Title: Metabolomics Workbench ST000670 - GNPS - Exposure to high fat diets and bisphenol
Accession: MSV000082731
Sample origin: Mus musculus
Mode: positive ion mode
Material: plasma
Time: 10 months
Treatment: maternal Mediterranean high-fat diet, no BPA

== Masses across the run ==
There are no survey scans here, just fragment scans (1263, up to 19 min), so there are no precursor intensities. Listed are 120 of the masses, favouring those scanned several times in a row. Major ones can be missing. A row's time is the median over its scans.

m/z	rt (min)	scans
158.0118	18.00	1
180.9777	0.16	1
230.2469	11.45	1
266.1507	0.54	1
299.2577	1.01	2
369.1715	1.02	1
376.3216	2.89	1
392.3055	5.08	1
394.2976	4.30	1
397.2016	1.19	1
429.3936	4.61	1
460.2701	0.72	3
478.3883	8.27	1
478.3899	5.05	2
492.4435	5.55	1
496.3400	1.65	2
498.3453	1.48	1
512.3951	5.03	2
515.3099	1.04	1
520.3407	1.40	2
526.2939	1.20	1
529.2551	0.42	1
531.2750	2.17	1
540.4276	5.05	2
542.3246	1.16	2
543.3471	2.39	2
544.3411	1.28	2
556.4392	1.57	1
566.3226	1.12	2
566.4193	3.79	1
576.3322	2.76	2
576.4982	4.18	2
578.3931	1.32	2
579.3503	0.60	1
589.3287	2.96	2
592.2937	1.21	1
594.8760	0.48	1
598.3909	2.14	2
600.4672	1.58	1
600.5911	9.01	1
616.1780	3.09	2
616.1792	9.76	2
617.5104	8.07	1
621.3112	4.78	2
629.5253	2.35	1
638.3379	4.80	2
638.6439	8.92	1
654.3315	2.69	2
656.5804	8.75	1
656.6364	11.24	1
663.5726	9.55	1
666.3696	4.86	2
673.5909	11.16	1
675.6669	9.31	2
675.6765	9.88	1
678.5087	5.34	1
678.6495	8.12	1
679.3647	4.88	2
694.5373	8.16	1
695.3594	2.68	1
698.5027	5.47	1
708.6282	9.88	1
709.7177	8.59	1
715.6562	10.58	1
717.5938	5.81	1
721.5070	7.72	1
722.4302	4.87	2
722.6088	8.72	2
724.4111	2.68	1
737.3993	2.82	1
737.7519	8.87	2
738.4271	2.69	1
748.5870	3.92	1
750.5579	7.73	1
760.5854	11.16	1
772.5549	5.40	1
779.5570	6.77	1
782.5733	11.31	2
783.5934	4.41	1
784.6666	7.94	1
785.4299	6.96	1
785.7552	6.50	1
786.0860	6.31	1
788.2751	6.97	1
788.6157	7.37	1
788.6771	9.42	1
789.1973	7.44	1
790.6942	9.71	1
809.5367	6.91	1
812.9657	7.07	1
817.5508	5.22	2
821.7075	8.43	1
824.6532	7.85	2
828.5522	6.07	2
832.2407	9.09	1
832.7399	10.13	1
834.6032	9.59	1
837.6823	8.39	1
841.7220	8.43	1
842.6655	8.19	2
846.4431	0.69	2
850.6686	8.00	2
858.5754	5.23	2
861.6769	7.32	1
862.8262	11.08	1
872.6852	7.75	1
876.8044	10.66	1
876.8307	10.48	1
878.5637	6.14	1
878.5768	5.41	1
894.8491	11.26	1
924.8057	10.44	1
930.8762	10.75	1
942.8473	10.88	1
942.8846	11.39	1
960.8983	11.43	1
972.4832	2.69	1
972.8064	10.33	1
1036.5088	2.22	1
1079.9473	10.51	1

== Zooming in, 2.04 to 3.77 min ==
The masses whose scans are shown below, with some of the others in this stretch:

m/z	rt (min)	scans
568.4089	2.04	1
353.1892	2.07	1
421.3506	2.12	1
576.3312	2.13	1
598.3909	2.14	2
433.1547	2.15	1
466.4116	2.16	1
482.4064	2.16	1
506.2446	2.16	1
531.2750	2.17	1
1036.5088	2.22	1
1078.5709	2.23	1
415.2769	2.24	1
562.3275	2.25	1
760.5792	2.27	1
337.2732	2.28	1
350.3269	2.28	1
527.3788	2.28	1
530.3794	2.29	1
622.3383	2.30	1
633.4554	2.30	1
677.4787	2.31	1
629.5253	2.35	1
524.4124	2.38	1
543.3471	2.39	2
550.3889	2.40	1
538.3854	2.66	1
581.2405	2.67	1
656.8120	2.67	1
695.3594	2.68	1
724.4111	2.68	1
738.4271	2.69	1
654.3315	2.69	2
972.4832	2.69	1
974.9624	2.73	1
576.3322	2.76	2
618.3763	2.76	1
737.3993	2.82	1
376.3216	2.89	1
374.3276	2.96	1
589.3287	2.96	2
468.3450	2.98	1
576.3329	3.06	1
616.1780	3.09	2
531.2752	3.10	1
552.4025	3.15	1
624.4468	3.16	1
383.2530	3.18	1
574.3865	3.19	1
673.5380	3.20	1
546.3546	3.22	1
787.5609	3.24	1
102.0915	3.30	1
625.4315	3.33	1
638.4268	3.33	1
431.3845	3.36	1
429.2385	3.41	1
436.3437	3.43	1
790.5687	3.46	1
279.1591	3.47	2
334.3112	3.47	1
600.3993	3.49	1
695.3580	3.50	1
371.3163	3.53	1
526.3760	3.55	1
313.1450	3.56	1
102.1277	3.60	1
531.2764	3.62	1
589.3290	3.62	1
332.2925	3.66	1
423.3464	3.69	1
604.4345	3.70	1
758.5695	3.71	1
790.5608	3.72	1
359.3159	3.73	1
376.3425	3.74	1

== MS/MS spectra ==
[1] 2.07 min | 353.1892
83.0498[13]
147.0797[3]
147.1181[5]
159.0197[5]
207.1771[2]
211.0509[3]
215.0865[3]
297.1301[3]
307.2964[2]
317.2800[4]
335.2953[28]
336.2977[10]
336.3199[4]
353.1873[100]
Low-mass fragments fit 147.1181 C11H15+.

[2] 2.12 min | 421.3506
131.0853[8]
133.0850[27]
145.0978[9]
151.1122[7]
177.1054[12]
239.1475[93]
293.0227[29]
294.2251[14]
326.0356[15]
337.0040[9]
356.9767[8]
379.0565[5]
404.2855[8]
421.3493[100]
Ion formula probably C23H49O6+. A better scan would help confirm this.
Possible structures for C23H48O6 [M+H]+ (probability): 2-[2-[2-[2-(2-tridecoxyethoxy)ethoxy]ethoxy]ethoxy]ethanol, CCCCCCCCCCCCCOCCOCCOCCOCCOCCO (0.31); CC(C)CCCCCCCCCCOCCOCCOCCOCCOCCO (0.04); something else (0.65)
Peak formulas, by exact mass: 131.0853 = C10H11+; 151.1122 = C10H15O+; 239.1475 = C10H23O6+ (loss of C13H26); 421.3493 = C23H49O6+ precursor

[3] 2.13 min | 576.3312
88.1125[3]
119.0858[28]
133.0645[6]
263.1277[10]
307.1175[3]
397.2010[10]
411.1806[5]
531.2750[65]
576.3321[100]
Mass differences fit C2H7N to 531.2750. Low-mass fragments fit 119.0858 C9H11+. Candidate ion formulas, none certain: C28H51NO9P+ 0.28; C35H46NO6+ 0.09.

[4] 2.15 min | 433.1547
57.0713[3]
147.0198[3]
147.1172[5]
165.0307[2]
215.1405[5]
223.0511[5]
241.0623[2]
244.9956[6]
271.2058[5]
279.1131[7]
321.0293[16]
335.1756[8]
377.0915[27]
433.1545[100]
Mass differences fit C4H8 to 377.0915, H3PO4 to 335.1756. Low-mass fragments fit 147.1172 C11H15+. Candidate ion formulas, none certain: C24H27NaO4P+ 0.11.

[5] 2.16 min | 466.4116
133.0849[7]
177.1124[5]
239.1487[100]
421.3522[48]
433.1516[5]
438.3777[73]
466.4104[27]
Mass differences fit C2H4 to 438.3777, C2H7N to 421.3522.

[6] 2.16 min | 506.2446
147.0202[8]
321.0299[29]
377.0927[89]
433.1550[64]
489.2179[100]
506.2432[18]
Ion C23H42NO7P2+, likely [M+NH4]+ of C23H38O7P2; structure open.
Possible structures for C23H38O7P2 [M+NH4]+ (probability): CC(C)(C)c1cc(C(C)(C)C)c(OP2OCC3(CO2)COP(=O)(O)OC3)c(C(C)(C)C)c1 (in silico) (0.18); something else (0.82)
Peak formulas, by exact mass: 147.0202 = C5H8O3P+; 321.0299 = C11H15O7P2+ (loss of C12H27N); 377.0927 = C15H23O7P2+ (loss of C8H19N); 433.1550 = C19H31O7P2+ (loss of C4H11N); 489.2179 = C23H39O7P2+ (loss of NH3); 506.2432 = C23H42NO7P2+ precursor

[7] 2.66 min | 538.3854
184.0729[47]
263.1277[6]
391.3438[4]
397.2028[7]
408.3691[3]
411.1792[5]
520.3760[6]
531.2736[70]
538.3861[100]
[M+H]+ of LPC 19:0, C27H56NO7P (rule-based lipid annotation).
Peak formulas, by exact mass: 184.0729 = C5H15NO4P+; 263.1277 = C15H19O4+; 520.3760 = C27H55NO6P+ (loss of H2O); 538.3861 = C27H57NO7P+ precursor

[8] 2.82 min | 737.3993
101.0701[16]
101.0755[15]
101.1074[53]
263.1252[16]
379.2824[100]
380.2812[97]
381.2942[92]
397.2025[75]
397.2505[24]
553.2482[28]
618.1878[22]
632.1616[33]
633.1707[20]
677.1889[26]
Low-mass fragments fit 101.1074 C5H13N2+, 101.0701 C4H9N2O+.

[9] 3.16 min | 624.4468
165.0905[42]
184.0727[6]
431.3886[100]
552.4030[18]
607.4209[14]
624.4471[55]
Ion C35H62NO8+, likely [M+NH4]+ of C35H58O8; structure open. Likely class: Prenol lipids.
Possible structures for C35H58O8 [M+NH4]+ (probability): Cc1c(C)c2c(c(C)c1OC1OC(C(=O)O)C(O)C(O)C1O)CCC(C)(CCCC(C)CCCC(C)CCCC(C)C)O2 (in silico) (0.23); something else (0.77)
Peak formulas, by exact mass: 165.0905 = C10H13O2+; 431.3886 = C29H51O2+ (loss of C6H11NO6); 552.4030 = C35H54NO4+; 607.4209 = C35H59O8+ (loss of NH3); 624.4471 = C35H62NO8+ precursor

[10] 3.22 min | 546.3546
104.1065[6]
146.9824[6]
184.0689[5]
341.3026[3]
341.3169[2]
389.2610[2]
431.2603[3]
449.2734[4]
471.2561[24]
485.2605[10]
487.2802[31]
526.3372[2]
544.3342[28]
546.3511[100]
Likely the lipid PC O-18:0 (C26H54NO7P, [M+Na]+).

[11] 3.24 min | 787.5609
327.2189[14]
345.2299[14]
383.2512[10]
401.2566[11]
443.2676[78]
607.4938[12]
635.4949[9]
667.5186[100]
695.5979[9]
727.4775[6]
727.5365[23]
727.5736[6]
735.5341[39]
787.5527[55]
Mass differences fit C2H4O2 to 727.5365, C6H12O6 to 607.4938.

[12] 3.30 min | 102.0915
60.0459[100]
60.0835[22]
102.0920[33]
Ion formula probably C5H12NO+.

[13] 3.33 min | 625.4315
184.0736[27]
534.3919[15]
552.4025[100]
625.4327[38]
Candidate ion formulas, none certain: C35H61O9+ 0.21.

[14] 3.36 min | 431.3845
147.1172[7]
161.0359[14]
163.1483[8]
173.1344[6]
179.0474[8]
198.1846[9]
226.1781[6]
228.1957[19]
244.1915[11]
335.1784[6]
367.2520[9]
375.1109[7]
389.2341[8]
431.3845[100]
Low-mass fragments fit 163.1483 C12H19+, 147.1172 C11H15+.

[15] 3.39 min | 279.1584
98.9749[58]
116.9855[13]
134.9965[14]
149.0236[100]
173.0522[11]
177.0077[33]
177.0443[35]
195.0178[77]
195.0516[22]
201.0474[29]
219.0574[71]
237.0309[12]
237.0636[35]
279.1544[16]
Ion formula C16H23O4+; adduct and structure open. Possibly formed in the source. Some main peaks are unassigned, so the spectrum may be mixed.

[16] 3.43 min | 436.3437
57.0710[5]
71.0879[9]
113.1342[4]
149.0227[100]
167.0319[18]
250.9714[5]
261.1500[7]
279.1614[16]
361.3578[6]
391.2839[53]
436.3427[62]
Ion C26H46NO4+, likely [M+NH4]+ of C26H42O4; structure open. Likely class: Benzene and substituted derivatives.
Peak formulas, by exact mass: 57.0710 = C4H9+; 149.0227 = C8H5O3+; 279.1614 = C16H23O4+ (loss of C10H23N); 391.2839 = C24H39O4+ (loss of C2H7N); 436.3427 = C26H46NO4+ precursor

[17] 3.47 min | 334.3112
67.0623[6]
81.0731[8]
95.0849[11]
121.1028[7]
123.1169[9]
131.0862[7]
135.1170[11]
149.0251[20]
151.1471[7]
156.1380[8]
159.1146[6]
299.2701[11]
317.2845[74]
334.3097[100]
Ion formula C22H40NO+; adduct and structure open.
Peak formulas, by exact mass: 95.0849 = C7H11+; 123.1169 = C9H15+; 131.0862 = C10H11+; 135.1170 = C10H15+ (loss of C12H25NO); 151.1471 = C11H19+ (loss of C11H21NO); 156.1380 = C9H18NO+ (loss of C13H22); 317.2845 = C22H37O+ (loss of NH3); 334.3097 = C22H40NO+ precursor

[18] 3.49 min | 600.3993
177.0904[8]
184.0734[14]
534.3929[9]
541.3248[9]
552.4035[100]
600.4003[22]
Likely the lipid LPC 22:1 (C30H60NO7P, [M+Na]+). A better scan would help confirm this.
Peak formulas, by exact mass: 177.0904 = C11H13O2+; 541.3248 = C27H51NaO7P+ (loss of C3H9N); 552.4035 = C28H59NO7P+ (loss of C2HNa); 600.4003 = C30H60NNaO7P+ precursor

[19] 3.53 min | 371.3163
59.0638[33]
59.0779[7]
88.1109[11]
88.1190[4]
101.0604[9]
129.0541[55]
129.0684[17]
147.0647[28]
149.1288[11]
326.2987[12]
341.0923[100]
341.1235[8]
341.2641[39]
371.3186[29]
Ion formula C22H43O4+; adduct and structure open. A better scan would help confirm this. Some main peaks are unassigned, so the spectrum may be mixed.

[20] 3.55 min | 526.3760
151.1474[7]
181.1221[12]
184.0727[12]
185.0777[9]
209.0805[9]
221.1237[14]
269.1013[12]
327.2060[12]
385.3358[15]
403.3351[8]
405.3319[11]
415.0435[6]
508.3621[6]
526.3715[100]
Mass differences fit H2O to 508.3621.

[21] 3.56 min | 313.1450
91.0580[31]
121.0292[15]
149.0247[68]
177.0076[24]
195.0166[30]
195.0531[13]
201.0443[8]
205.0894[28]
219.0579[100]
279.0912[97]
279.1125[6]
Ion formula probably C19H21O4+. Some main peaks are unassigned, so the spectrum may be mixed.

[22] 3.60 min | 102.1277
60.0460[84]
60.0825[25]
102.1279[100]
Ion formula probably C6H16N+.

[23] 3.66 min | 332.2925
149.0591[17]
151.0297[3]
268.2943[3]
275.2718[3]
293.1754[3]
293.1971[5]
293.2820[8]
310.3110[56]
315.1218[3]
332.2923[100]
Ion formula probably C20H39NNaO+.

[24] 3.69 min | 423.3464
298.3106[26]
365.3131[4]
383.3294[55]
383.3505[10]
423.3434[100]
Ion formula probably C24H48NaO4+. A better scan would help confirm this.

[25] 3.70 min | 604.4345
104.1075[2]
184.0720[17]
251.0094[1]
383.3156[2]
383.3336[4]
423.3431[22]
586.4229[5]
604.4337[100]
[M+H]+ of LPC 24:2, C32H62NO7P (rule-based lipid annotation).
Peak formulas, by exact mass: 104.1075 = C5H14NO+; 184.0720 = C5H15NO4P+; 383.3156 = C23H43O4+; 586.4229 = C32H61NO6P+ (loss of H2O); 604.4337 = C32H63NO7P+ precursor

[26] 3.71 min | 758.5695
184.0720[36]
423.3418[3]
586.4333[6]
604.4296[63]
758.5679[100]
Lipid: PC 34:2 (C42H80NO8P, [M+H]+).
Peak formulas, by exact mass: 184.0720 = C5H15NO4P+; 604.4296 = C32H63NO7P+ (loss of C10H18O); 758.5679 = C42H81NO8P+ precursor

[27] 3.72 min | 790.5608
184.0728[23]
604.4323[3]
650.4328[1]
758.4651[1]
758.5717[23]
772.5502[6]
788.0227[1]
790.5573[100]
Ion formula probably C42H81NO10P+.
Peak formulas, by exact mass: 184.0728 = C5H15NO4P+; 604.4323 = C32H63NO7P+ (loss of C10H18O3); 772.5502 = C42H79NO9P+ (loss of H2O); 790.5573 = C42H81NO10P+ precursor

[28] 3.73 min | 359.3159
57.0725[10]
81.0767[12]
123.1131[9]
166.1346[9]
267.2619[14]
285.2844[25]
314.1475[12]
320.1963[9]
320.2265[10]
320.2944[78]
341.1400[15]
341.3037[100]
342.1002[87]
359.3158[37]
Ion formula probably C21H43O4+.

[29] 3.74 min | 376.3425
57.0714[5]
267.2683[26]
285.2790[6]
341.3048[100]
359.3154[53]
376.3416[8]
Ion C21H46NO4+, likely [M+NH4]+ of C21H42O4; structure open. Likely class: Glycerolipids.
Peak formulas, by exact mass: 267.2683 = C18H35O+; 285.2790 = C18H37O2+ (loss of C3H9NO2); 341.3048 = C21H41O3+ (loss of H2O + NH3); 359.3154 = C21H43O4+ (loss of NH3); 376.3416 = C21H46NO4+ precursor

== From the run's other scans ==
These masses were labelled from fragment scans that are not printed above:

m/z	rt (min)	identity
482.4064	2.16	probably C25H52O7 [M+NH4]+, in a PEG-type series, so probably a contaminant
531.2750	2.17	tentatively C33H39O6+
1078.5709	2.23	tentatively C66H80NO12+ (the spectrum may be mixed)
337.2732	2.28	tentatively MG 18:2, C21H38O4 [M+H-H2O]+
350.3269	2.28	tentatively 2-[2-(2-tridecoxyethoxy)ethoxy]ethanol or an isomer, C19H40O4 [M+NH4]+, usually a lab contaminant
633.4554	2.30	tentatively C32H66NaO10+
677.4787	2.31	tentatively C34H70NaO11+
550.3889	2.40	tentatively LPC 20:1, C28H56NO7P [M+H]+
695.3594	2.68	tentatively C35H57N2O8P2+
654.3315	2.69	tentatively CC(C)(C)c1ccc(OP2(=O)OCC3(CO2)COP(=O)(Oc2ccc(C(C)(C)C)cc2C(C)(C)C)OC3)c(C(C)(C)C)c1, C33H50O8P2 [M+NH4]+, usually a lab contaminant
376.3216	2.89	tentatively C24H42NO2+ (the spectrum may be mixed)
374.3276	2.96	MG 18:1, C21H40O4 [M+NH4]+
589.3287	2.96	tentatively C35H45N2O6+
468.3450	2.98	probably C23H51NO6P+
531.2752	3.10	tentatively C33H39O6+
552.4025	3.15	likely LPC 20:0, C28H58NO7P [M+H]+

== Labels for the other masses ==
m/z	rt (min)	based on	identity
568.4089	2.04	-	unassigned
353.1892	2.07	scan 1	unassigned
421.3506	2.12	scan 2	tentatively C23H49O6+
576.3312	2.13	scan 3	unassigned
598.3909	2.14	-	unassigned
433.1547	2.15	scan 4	unassigned
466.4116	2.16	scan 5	unassigned
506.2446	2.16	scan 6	probably C23H38O7P2 [M+NH4]+
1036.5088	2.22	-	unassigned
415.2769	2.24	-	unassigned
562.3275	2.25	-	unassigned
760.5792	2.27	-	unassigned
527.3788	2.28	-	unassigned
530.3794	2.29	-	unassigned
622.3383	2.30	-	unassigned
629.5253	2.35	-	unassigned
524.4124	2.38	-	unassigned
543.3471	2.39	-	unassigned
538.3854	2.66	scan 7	LPC 19:0, C27H56NO7P [M+H]+
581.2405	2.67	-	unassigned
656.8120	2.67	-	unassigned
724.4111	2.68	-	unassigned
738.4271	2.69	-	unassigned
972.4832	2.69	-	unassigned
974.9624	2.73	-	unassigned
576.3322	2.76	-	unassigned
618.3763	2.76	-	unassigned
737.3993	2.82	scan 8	unassigned
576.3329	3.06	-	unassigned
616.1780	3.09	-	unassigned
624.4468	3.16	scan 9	probably C35H58O8 [M+NH4]+
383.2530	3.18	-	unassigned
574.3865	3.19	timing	probably [M+Na]+ of the molecule that gives 552.4025 (likely LPC 20:0)
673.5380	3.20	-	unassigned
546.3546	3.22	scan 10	likely PC O-18:0, C26H54NO7P [M+Na]+
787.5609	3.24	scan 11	unassigned
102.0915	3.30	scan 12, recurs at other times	tentatively C5H12NO+ (perhaps background, or a peak's tail)
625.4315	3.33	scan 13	unassigned
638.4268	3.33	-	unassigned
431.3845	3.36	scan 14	unassigned
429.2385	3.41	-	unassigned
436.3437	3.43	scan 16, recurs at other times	probably C26H42O4 [M+NH4]+ (perhaps background, or a peak's tail)
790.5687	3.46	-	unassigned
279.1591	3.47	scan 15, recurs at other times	probably C16H23O4+ (the spectrum may be mixed) (perhaps background, or a peak's tail)
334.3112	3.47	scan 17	C22H40NO+
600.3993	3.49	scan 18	likely LPC 22:1, C30H60NO7P [M+Na]+
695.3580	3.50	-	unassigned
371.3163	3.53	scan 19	probably C22H43O4+ (the spectrum may be mixed)
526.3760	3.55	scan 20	unassigned
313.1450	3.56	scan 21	tentatively C19H21O4+ (the spectrum may be mixed)
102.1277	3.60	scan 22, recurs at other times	tentatively C6H16N+ (perhaps background, or a peak's tail)
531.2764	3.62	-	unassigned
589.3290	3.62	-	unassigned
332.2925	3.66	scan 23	tentatively C20H39NNaO+
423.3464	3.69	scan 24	tentatively C24H48NaO4+
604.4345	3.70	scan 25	LPC 24:2, C32H62NO7P [M+H]+
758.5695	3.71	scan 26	PC 34:2, C42H80NO8P [M+H]+
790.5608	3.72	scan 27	tentatively C42H81NO10P+
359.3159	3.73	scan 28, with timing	probably [M+H]+ of the molecule that gives 376.3425 (C21H42O4)
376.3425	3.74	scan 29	probably C21H42O4 [M+NH4]+

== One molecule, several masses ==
- At 3.15 min, 2 masses probably come from one molecule, likely LPC 20:0 (C28H58NO7P): 552.4025 [M+H]+ and 574.3865 [M+Na]+.
- At 3.74 min, 2 masses probably come from one molecule, C21H42O4: 376.3425 [M+NH4]+ and 359.3159 [M+H]+.